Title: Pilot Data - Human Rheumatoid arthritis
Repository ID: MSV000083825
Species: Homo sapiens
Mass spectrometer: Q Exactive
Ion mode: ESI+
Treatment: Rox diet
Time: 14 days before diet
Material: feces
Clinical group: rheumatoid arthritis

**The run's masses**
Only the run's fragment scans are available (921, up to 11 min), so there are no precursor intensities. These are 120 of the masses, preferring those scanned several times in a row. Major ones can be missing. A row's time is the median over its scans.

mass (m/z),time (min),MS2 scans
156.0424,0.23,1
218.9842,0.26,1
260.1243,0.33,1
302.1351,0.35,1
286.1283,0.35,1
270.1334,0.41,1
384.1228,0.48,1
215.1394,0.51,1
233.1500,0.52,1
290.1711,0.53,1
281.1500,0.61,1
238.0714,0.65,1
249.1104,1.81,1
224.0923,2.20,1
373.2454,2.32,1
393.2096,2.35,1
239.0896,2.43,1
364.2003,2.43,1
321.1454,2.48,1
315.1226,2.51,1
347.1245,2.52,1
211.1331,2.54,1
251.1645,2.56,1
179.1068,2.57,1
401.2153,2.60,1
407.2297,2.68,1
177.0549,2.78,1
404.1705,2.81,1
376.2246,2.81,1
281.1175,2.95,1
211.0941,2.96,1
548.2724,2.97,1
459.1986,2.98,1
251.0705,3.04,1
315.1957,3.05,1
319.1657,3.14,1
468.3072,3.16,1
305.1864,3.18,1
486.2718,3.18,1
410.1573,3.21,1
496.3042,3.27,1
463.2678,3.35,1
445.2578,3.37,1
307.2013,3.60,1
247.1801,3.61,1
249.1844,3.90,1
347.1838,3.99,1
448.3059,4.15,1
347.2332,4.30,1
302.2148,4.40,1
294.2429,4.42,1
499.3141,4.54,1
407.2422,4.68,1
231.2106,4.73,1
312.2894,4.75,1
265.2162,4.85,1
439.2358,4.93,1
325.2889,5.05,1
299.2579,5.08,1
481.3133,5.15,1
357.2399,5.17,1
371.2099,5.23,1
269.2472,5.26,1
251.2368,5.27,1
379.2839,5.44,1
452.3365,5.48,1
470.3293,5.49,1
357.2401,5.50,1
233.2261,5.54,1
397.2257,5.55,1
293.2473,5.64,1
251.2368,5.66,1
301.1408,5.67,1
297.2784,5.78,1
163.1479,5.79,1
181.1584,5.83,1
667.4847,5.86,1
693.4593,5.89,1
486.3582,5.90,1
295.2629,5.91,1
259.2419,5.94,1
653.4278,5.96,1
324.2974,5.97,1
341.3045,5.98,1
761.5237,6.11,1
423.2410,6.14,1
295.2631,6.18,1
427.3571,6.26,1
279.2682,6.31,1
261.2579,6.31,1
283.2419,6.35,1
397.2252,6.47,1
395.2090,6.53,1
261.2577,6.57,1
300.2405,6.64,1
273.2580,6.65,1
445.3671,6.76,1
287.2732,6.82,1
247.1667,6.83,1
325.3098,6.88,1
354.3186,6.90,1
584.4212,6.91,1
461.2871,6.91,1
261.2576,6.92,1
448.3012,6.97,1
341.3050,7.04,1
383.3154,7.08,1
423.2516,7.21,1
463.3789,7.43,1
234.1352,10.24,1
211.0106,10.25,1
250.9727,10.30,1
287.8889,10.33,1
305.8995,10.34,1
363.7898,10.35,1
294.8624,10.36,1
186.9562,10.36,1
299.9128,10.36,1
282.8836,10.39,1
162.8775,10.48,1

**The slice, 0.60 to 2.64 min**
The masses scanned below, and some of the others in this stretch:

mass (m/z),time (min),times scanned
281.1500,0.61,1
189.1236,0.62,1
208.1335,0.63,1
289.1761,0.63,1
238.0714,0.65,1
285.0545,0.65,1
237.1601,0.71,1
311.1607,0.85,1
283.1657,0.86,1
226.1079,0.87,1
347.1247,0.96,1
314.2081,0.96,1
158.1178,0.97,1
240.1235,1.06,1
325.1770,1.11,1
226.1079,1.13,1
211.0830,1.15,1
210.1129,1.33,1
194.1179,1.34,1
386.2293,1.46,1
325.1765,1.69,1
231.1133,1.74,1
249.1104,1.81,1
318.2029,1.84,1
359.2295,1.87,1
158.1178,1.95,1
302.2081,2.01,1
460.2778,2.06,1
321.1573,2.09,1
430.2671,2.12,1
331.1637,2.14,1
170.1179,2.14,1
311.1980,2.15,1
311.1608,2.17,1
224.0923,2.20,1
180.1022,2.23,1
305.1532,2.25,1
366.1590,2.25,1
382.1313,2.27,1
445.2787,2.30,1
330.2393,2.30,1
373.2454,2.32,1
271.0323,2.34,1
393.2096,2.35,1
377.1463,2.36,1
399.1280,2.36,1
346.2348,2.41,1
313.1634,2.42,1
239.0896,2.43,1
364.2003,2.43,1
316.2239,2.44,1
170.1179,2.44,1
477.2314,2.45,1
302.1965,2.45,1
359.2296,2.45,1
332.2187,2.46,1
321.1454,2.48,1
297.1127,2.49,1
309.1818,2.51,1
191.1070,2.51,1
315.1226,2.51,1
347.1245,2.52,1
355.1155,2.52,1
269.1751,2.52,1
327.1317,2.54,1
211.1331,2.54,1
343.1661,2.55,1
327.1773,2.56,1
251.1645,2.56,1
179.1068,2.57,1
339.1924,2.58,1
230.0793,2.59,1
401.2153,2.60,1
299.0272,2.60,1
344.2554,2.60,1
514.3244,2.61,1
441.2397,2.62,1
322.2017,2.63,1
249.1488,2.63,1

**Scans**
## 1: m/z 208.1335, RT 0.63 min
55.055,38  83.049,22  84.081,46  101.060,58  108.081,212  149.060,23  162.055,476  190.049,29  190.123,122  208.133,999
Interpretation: Best ion formula, uncertain: C12H18NO2+. The call may need more than this one scan.

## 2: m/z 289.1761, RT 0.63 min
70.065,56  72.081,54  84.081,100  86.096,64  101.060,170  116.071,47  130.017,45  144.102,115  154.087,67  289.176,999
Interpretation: Likely formula C13H24N2O5 ([M+H]+, ion C13H25N2O5+). This scan alone may not settle the call. (p = 0.76).
Fragment ions: 289.176 C13H25N2O5+ precursor; 154.087 C8H12NO2+; 144.102 C7H14NO2+; 116.071 C5H10NO2+; 101.060 C5H9O2+; 86.096 C5H12N+; 84.081 C5H10N+; 72.081 C4H10N+; 70.065 C4H8N+

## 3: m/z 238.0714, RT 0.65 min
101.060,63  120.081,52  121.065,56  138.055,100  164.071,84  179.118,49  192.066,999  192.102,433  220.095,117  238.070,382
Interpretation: Likely formula C11H11NO5 ([M+H]+, ion C11H12NO5+). (p = 0.97).
Fragment ions: 238.070 C11H12NO5+ precursor; 192.066 C10H10NO3+ (CH2O2 lost); 164.071 C9H10NO2+ (C2H2O3 lost); 138.055 C7H8NO2+; 121.065 C8H9O+; 120.081 C8H10N+; 101.060 C5H9O2+

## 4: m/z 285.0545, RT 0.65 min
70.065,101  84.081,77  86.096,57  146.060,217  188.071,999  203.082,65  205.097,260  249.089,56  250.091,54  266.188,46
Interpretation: Mass differences fit SO3 to 205.097. Low-mass fragments fit 84.081 C5H10N+, 70.065 C4H8N+. Ranked ion formulas (unconfirmed): C11H13N2O5S+, score 0.13. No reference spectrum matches.

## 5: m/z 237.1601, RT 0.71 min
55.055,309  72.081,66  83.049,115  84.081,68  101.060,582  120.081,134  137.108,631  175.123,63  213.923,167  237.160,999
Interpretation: Composition C13H21N2O2+; not identified further. (p = 0.98).
Fragment ions: 237.160 C13H21N2O2+ precursor; 175.123 C11H15N2+ (C2H6O2 lost); 137.108 C8H13N2+; 120.081 C8H10N+; 101.060 C5H9O2+; 84.081 C5H10N+; 83.049 C5H7O+; 72.081 C4H10N+; 55.055 C4H7+

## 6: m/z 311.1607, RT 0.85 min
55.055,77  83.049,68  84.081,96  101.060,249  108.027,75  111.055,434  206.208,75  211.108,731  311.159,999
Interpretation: Low-mass fragments fit 111.055 C5H7N2O+, 101.060 C5H9O2+, 84.081 C5H10N+, 83.049 C5H7O+. Ranked ion formulas (unconfirmed): C15H23N2O5+, score 0.25. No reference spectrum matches.

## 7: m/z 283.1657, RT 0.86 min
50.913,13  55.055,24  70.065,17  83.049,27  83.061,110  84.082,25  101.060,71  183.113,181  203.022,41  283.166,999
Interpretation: Best ion formula, uncertain: C14H23N2O4+. (p = 0.62).
Fragment ions: 283.166 C14H23N2O4+ precursor; 183.113 C9H15N2O2+; 101.060 C5H9O2+; 84.082 C5H10N+; 83.061 C4H7N2+; 83.049 C5H7O+; 70.065 C4H8N+; 55.055 C4H7+
Possible structures for C14H23N2O4 [M]+ (probability): Cc1n(CCCCC(=O)O)cc[n+]1CCCCC(=O)O (in silico), p=16%; not listed, p=84%

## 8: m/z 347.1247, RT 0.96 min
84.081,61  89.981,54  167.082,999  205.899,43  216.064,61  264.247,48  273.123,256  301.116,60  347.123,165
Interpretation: Likely formula C17H18N2O6 ([M+H]+, ion C17H19N2O6+). (p = 0.93).
Fragment ions: 347.123 C17H19N2O6+ precursor; 273.123 C15H17N2O3+ (C2H2O3 lost); 167.082 C8H11N2O2+; 84.081 C5H10N+

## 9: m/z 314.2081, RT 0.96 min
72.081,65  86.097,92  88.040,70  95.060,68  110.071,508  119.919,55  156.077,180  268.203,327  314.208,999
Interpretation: Composition C15H28N3O4+; not identified further. (p = 0.99).
Fragment ions: 314.208 C15H28N3O4+ precursor; 268.203 C14H26N3O2+ (CH2O2 lost); 156.077 C6H10N3O2+; 110.071 C5H8N3+; 95.060 C5H7N2+; 88.040 C3H6NO2+; 86.097 C5H12N+; 72.081 C4H10N+

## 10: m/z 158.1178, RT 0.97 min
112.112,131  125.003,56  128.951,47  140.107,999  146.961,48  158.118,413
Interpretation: Composition C8H16NO2+; not identified further. (p = 1.00).
Fragment ions: 158.118 C8H16NO2+ precursor; 140.107 C8H14NO+ (H2O lost); 112.112 C7H14N+ (CH2O2 lost)

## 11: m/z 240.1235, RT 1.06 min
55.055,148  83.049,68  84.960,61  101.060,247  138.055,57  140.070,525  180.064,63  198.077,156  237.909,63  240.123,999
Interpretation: Mass differences fit C3H6 to 198.077. Low-mass fragments fit 140.070 C7H10NO2+, 138.055 C7H8NO2+, 101.060 C5H9O2+, 83.049 C5H7O+. Ranked ion formulas (unconfirmed): C12H18NO4+, score 0.41. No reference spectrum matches.

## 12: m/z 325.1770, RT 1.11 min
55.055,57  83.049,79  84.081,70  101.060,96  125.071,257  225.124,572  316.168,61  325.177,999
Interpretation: Low-mass fragments fit 125.071 C6H9N2O+, 101.060 C5H9O2+, 84.081 C5H10N+, 83.049 C5H7O+. No confident formula. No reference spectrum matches.

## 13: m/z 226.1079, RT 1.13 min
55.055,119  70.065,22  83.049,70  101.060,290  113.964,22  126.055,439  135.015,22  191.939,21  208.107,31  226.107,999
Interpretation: Best ion formula, uncertain: C11H16NO4+. (p = 0.63).
Fragment ions: 226.107 C11H16NO4+ precursor; 126.055 C6H8NO2+; 101.060 C5H9O2+; 83.049 C5H7O+; 70.065 C4H8N+; 55.055 C4H7+
Possible structures for C11H15NO4 [M+H]+ (probability): 5-(3-hydroxy-2-methyl-4-oxo-1-pyridinyl)pentanoic acid, Cc1c(O)c(=O)ccn1CCCCC(=O)O, p=35%; not listed, p=65%

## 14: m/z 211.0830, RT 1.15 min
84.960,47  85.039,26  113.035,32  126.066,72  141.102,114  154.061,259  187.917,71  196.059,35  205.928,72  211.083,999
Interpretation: Tentatively 1,3,7-trimethyluric acid, Cn1c(=O)c2c(nc(O)n2C)n(C)c1=O (C8H10N4O3, [M+H]+). (p = 0.69).
Fragment ions: 211.083 C8H11N4O3+ precursor; 196.059 C7H8N4O3+•; 154.061 C6H8N3O2+ (C2H3NO lost); 126.066 C5H8N3O+ (C3H3NO2 lost); 113.035 C4H5N2O2+ (C4H6N2O lost); 85.039 C3H5N2O+
Possible structures for C8H10N4O3 [M+H]+ (probability): 1,3,7-trimethyluric acid, Cn1c(=O)c2c(nc(O)n2C)n(C)c1=O, p=69%; 1,3,9-trimethyluric acid, Cn1c(=O)c2[nH]c(=O)n(C)c2n(C)c1=O, p=6%; 1,7,9-trimethyl-3H-purine-2,6,8-trione, Cn1c(=O)[nH]c2c(c1=O)n(C)c(=O)n2C, p=6%; not listed, p=19%

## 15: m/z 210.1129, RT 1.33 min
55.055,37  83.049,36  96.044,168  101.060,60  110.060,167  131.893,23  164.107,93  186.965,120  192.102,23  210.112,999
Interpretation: Composition C11H16NO3+; not identified further. (p = 1.00).
Fragment ions: 210.112 C11H16NO3+ precursor; 192.102 C11H14NO2+ (H2O lost); 164.107 C10H14NO+ (CH2O2 lost); 110.060 C6H8NO+; 101.060 C5H9O2+; 96.044 C5H6NO+; 83.049 C5H7O+; 55.055 C4H7+

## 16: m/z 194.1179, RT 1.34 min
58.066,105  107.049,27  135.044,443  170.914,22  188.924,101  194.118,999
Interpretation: Tentatively (4-carboxyphenyl)methyl-trimethylazanium, C[N+](C)(C)Cc1ccc(C(=O)O)cc1 or a related isomer (C11H16NO2, [M]+). (p = 0.51).
Fragment ions: 194.118 C11H16NO2+ precursor; 135.044 C8H7O2+ (C3H9N lost); 107.049 C7H7O+ (C4H9NO lost); 58.066 C3H8N+
Possible structures for C11H16NO2 [M]+ (probability): (4-carboxyphenyl)methyl-trimethylazanium, C[N+](C)(C)Cc1ccc(C(=O)O)cc1, p=39%; (3-carboxyphenyl)methyl-trimethylazanium, C[N+](C)(C)Cc1cccc(C(=O)O)c1, p=3%; not listed, p=58%

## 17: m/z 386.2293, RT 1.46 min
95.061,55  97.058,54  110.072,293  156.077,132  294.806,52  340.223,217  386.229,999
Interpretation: Best ion formula, uncertain: C18H32N3O6+. (p = 0.62).
Fragment ions: 386.229 C18H32N3O6+ precursor; 340.223 C17H30N3O4+ (CH2O2 lost); 156.077 C6H10N3O2+; 110.072 C5H8N3+; 95.061 C5H7N2+

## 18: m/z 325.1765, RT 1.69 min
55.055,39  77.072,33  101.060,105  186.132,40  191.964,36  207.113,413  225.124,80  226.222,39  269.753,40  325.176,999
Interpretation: Low-mass fragments fit 101.060 C5H9O2+, 55.055 C4H7+. No confident formula. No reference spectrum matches.

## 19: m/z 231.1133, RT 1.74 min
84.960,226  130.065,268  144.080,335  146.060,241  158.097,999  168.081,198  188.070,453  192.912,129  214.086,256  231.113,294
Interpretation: Formula C13H14N2O2, ion [M+H]+. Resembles Tetrahydroharman-3-carboxylic acid (CC1NC(C(=O)O)Cc2c1[nH]c1ccccc21) but not peak for peak; possibly an isomer.
Fragment ions: 231.113 C13H15N2O2+ precursor; 214.086 C13H12NO2+ (NH3 lost); 188.070 C11H10NO2+ (C2H5N lost); 168.081 C12H10N+ (CH5NO2 lost); 158.097 C11H12N+ (C2H3NO2 lost); 146.060 C9H8NO+ (C4H7NO lost); 144.080 C10H10N+ (C3H5NO2 lost); 130.065 C9H8N+

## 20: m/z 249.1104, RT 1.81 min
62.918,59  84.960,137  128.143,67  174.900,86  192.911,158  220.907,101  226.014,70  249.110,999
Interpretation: Reads as inorganic or metal-containing ion. (p = 0.80)

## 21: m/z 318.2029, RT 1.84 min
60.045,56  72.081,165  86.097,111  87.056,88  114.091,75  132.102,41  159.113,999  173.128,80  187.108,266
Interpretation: Likely formula C14H27N3O5 ([M+H]+, ion C14H28N3O5+). (p = 1.00).
Fragment ions: 187.108 C8H15N2O3+; 173.128 C8H17N2O2+; 159.113 C7H15N2O2+; 132.102 C6H14NO2+; 114.091 C6H12NO+; 87.056 C3H7N2O+; 86.097 C5H12N+; 72.081 C4H10N+; 60.045 C2H6NO+
Possible structures for C14H27N3O5 [M+H]+ (probability): Ser-Val-Leu, CC(C)CC(NC(=O)C(NC(=O)C(N)CO)C(C)C)C(=O)O, p=15%; Ser-Val-Ile, CCC(C)C(NC(=O)C(NC(=O)C(N)CO)C(C)C)C(=O)O, p=12%; not listed, p=73%

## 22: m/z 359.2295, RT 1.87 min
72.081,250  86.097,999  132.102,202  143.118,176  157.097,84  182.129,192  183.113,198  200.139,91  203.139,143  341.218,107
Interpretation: Likely formula C16H30N4O5 ([M+H]+, ion C16H31N4O5+). (p = 0.96).
Fragment ions: 341.218 C16H29N4O4+ (H2O lost); 203.139 C9H19N2O3+; 200.139 C9H18N3O2+; 183.113 C9H15N2O2+; 182.129 C9H16N3O+; 157.097 C7H13N2O2+; 143.118 C7H15N2O+; 132.102 C6H14NO2+; 86.097 C5H12N+; 72.081 C4H10N+

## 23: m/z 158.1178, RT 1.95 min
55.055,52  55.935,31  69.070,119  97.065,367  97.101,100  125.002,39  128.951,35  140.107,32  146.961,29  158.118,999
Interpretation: Composition C8H16NO2+; not identified further. (p = 1.00).
Fragment ions: 158.118 C8H16NO2+ precursor; 140.107 C8H14NO+ (H2O lost); 97.101 C7H13+ (CH3NO2 lost); 97.065 C6H9O+ (C2H7NO lost); 69.070 C5H9+ (C3H7NO2 lost); 55.055 C4H7+

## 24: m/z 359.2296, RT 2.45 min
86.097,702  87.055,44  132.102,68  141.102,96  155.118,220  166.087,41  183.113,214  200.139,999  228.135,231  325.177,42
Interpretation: Tentatively Asn-Leu-Ile, CCC(C)C(NC(=O)C(CC(C)C)NC(=O)C(N)CC(N)=O)C(=O)O or a related isomer (C16H30N4O5, [M+H]+). (p = 0.52).
Fragment ions: 228.135 C10H18N3O3+; 200.139 C9H18N3O2+; 183.113 C9H15N2O2+; 166.087 C9H12NO2+; 155.118 C8H15N2O+; 141.102 C7H13N2O+; 132.102 C6H14NO2+; 87.055 C3H7N2O+; 86.097 C5H12N+

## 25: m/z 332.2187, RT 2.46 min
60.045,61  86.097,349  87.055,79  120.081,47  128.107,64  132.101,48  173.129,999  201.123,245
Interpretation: Likely formula C15H29N3O5 ([M+H]+, ion C15H30N3O5+). (p = 0.99).
Fragment ions: 201.123 C9H17N2O3+; 173.129 C8H17N2O2+; 132.101 C6H14NO2+; 128.107 C7H14NO+; 120.081 C8H10N+; 87.055 C3H7N2O+; 86.097 C5H12N+; 60.045 C2H6NO+
Possible structures for C15H29N3O5 [M+H]+ (probability): Ser-Ile-Ile, CCC(C)C(NC(=O)C(NC(=O)C(N)CO)C(C)CC)C(=O)O, p=16%; Ser-Ile-Leu, CCC(C)C(NC(=O)C(N)CO)C(=O)NC(CC(C)C)C(=O)O, p=10%; Ser-Leu-Leu, CC(C)CC(NC(=O)C(CC(C)C)NC(=O)C(N)CO)C(=O)O, p=4%; Ser-Leu-Ile, CCC(C)C(NC(=O)C(CC(C)C)NC(=O)C(N)CO)C(=O)O, p=4%; not listed, p=66%

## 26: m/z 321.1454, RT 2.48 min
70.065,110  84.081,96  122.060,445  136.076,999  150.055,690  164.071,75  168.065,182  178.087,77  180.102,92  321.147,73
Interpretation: Best ion formula, uncertain: C16H21N2O5+. (p = 0.56).
Fragment ions: 321.147 C16H21N2O5+ precursor; 180.102 C10H14NO2+; 178.087 C10H12NO2+; 168.065 C8H10NO3+; 164.071 C9H10NO2+; 150.055 C8H8NO2+; 136.076 C8H10NO+; 122.060 C7H8NO+; 84.081 C5H10N+; 70.065 C4H8N+
Possible structures for C16H20N2O5 [M+H]+ (probability): CC1=C(O)C(=CO)C(CO)=CN1Cc1cnc(C)c(O)c1CO, p=7%; Cc1ncc(Cc2nc(C)c(O)c(CO)c2CO)c(CO)c1O, p=4%; Cc1ncc(CO)c(Cc2nc(C)c(O)c(CO)c2CO)c1O, p=4%; CC1=C(O)C(=CO)C(CO)=CN1Cc1c(CO)cnc(C)c1O, p=3%; not listed, p=82%

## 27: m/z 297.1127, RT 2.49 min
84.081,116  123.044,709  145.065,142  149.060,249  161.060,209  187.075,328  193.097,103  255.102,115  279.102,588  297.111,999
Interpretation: Mass differences fit H2O to 279.102, C2H2O to 255.102. Low-mass fragments fit 123.044 C7H7O2+, 84.081 C5H10N+. Commonly read as 84.081 (lysine or pipecolate immonium), though other structures fit. No confident formula. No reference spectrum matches.

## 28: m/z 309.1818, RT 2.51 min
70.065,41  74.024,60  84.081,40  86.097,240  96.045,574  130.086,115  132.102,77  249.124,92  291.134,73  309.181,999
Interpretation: Best ion formula, uncertain: C16H25N2O4+. (p = 0.71).
Fragment ions: 309.181 C16H25N2O4+ precursor; 249.124 C13H17N2O3+ (C3H8O lost); 132.102 C6H14NO2+; 130.086 C6H12NO2+; 96.045 C5H6NO+; 86.097 C5H12N+; 84.081 C5H10N+; 74.024 C2H4NO2+; 70.065 C4H8N+

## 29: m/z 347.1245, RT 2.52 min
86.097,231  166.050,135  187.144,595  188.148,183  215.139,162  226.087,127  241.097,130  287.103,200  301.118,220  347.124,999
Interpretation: Best ion formula, uncertain: C17H19N2O6+. (p = 0.78).
Fragment ions: 347.124 C17H19N2O6+ precursor; 301.118 C16H17N2O4+ (CH2O2 lost); 287.103 C15H15N2O4+ (C2H4O2 lost); 241.097 C14H13N2O2+; 226.087 C14H12NO2+; 166.050 C8H8NO3+; 86.097 C5H12N+

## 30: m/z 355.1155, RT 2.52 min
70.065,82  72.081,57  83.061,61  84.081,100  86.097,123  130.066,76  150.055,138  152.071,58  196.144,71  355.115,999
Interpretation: Low-mass fragments fit 152.071 C8H10NO2+, 130.066 C9H8N+, 86.097 C5H12N+, 84.081 C5H10N+, 83.061 C4H7N2+, 72.081 C4H10N+, 70.065 C4H8N+. Commonly read as 130.066 (indole methylene), 86.097 (leucine or isoleucine immonium), 84.081 (lysine or pipecolate immonium), though other structures fit. No confident formula. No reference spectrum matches.

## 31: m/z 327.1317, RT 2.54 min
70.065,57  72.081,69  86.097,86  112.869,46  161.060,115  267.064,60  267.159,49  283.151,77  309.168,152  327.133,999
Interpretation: Composition C16H20N2NaO4+; not identified further. Another ion of the same compound would help confirm this.

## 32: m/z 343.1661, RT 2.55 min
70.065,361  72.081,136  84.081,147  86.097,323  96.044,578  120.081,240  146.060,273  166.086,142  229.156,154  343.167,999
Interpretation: Low-mass fragments fit 120.081 C8H10N+, 96.044 C5H6NO+, 86.097 C5H12N+, 84.081 C5H10N+, 72.081 C4H10N+, 70.065 C4H8N+. Commonly read as 120.081 (phenylalanine immonium), 86.097 (leucine or isoleucine immonium), 84.081 (lysine or pipecolate immonium), though other structures fit. Ranked ion formulas (unconfirmed): C19H23N2O4+, score 0.21. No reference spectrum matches.

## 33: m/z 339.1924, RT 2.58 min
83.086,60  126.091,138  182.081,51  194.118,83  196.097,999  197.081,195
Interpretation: Best ion formula, uncertain: C17H27N2O5+. Another ion of the same compound would help confirm this. (p = 0.55).
Fragment ions: 197.081 C10H13O4+; 196.097 C10H14NO3+; 194.118 C11H16NO2+; 182.081 C9H12NO3+; 126.091 C7H12NO+; 83.086 C6H11+

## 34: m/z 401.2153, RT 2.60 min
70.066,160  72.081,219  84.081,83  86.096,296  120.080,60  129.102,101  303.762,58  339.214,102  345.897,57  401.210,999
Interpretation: Low-mass fragments fit 129.102 C6H13N2O+, 120.080 C8H10N+, 86.096 C5H12N+, 84.081 C5H10N+, 72.081 C4H10N+, 70.066 C4H8N+. Commonly read as 120.080 (phenylalanine immonium), 86.096 (leucine or isoleucine immonium), 84.081 (lysine or pipecolate immonium), though other structures fit. No confident formula. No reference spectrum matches.

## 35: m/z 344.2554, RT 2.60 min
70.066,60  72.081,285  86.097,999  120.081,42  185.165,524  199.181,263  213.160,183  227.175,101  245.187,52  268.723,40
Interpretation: Tentatively Val-Leu-Ile, CCC(C)C(NC(=O)C(CC(C)C)NC(=O)C(N)C(C)C)C(=O)O or a related isomer (C17H33N3O4, [M+H]+). (p = 0.51).
Fragment ions: 245.187 C12H25N2O3+ (C5H9NO lost); 227.175 C12H23N2O2+; 213.160 C11H21N2O2+; 199.181 C11H23N2O+; 185.165 C10H21N2O+; 120.081 C8H10N+; 86.097 C5H12N+; 72.081 C4H10N+; 70.066 C4H8N+

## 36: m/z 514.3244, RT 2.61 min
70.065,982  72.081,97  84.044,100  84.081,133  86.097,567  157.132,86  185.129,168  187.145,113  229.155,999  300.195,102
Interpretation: Likely formula C24H43N5O7 ([M+H]+, ion C24H44N5O7+). (p = 0.89). Likely class: Polypeptides.
Fragment ions: 229.155 C11H21N2O3+; 187.145 C9H19N2O2+; 185.129 C9H17N2O2+; 86.097 C5H12N+; 84.081 C5H10N+; 84.044 C4H6NO+; 72.081 C4H10N+; 70.065 C4H8N+

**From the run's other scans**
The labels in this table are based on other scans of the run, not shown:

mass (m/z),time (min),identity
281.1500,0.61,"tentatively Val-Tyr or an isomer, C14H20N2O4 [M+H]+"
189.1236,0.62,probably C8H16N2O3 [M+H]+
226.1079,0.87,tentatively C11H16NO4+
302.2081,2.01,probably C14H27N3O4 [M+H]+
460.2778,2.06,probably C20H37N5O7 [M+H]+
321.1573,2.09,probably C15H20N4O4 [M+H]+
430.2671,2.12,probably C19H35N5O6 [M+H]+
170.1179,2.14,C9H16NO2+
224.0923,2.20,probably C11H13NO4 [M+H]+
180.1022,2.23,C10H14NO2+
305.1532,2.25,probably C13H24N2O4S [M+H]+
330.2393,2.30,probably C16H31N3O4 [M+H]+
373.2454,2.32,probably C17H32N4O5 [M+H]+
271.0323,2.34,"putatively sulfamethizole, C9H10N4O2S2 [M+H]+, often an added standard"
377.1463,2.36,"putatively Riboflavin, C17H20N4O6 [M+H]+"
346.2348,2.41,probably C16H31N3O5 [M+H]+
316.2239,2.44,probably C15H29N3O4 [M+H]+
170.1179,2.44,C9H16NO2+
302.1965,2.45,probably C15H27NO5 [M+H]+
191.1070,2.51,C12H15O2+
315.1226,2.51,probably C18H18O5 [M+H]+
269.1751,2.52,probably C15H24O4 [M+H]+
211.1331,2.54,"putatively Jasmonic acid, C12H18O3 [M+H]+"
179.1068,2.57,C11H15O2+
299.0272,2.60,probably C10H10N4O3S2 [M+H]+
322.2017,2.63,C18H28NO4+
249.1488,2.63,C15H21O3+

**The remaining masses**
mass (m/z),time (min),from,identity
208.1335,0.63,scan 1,tentatively C12H18NO2+
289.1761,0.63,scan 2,probably C13H24N2O5 [M+H]+
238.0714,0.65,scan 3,probably C11H11NO5 [M+H]+
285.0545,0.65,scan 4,unlabelled
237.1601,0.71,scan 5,C13H21N2O2+
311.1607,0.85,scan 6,unlabelled
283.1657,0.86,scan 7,tentatively C14H23N2O4+
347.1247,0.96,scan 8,probably C17H18N2O6 [M+H]+
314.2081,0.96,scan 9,C15H28N3O4+
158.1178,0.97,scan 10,C8H16NO2+
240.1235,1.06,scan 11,unlabelled
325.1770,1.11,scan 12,unlabelled
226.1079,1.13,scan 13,tentatively C11H16NO4+
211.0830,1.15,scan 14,"tentatively 1,3,7-trimethyluric acid, C8H10N4O3 [M+H]+"
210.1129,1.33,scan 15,C11H16NO3+
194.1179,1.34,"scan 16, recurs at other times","tentatively (4-carboxyphenyl)methyl-trimethylazanium or an isomer, C11H16NO2 [M]+, usually a lab contaminant (perhaps background, or a peak's tail)"
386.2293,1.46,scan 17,tentatively C18H32N3O6+
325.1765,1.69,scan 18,unlabelled
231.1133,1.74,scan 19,"tentatively Tetrahydroharman-3-carboxylic acid or an isomer, C13H14N2O2 [M+H]+"
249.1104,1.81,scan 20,probably an inorganic or metal-containing ion
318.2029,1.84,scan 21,probably C14H27N3O5 [M+H]+
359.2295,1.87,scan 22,probably C16H30N4O5 [M+H]+
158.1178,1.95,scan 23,C8H16NO2+
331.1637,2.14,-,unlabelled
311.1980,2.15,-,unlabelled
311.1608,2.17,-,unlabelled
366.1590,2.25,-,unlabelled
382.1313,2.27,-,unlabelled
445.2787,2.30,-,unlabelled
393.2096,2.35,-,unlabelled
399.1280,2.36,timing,probably [M+Na]+ of the molecule that gives 377.1463 (putatively Riboflavin)
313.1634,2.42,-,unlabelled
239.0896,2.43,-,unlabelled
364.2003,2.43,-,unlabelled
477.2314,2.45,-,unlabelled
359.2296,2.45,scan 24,"tentatively Asn-Leu-Ile or an isomer, C16H30N4O5 [M+H]+"
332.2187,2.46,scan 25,probably C15H29N3O5 [M+H]+
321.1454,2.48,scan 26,tentatively C16H21N2O5+
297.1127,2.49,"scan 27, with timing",probably [M+H-H2O]+ of the molecule that gives 315.1226 (C18H18O5)
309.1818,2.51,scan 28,tentatively C16H25N2O4+
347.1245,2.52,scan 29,tentatively C17H19N2O6+
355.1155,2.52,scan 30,unlabelled
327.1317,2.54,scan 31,probably C16H20N2NaO4+
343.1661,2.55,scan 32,unlabelled
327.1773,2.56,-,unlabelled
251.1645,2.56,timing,probably [M+H-H2O]+ of the molecule that gives 269.1751 (C15H24O4)
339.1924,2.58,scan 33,tentatively C17H27N2O5+
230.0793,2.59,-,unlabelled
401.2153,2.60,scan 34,unlabelled
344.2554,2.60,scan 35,"tentatively Val-Leu-Ile or an isomer, C17H33N3O4 [M+H]+"
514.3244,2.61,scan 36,probably C24H43N5O7 [M+H]+
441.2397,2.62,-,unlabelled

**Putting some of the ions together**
- At 2.36 min, 2 masses probably come from one molecule, putatively Riboflavin (C17H20N4O6): 377.1463 [M+H]+ and 399.1280 [M+Na]+.
- At 2.51 min, 2 masses probably come from one molecule, C18H18O5: 315.1226 [M+H]+ and 297.1127 [M+H-H2O]+.
- At 2.52 min, 2 masses probably come from one molecule, C15H24O4: 269.1751 [M+H]+ and 251.1645 [M+H-H2O]+.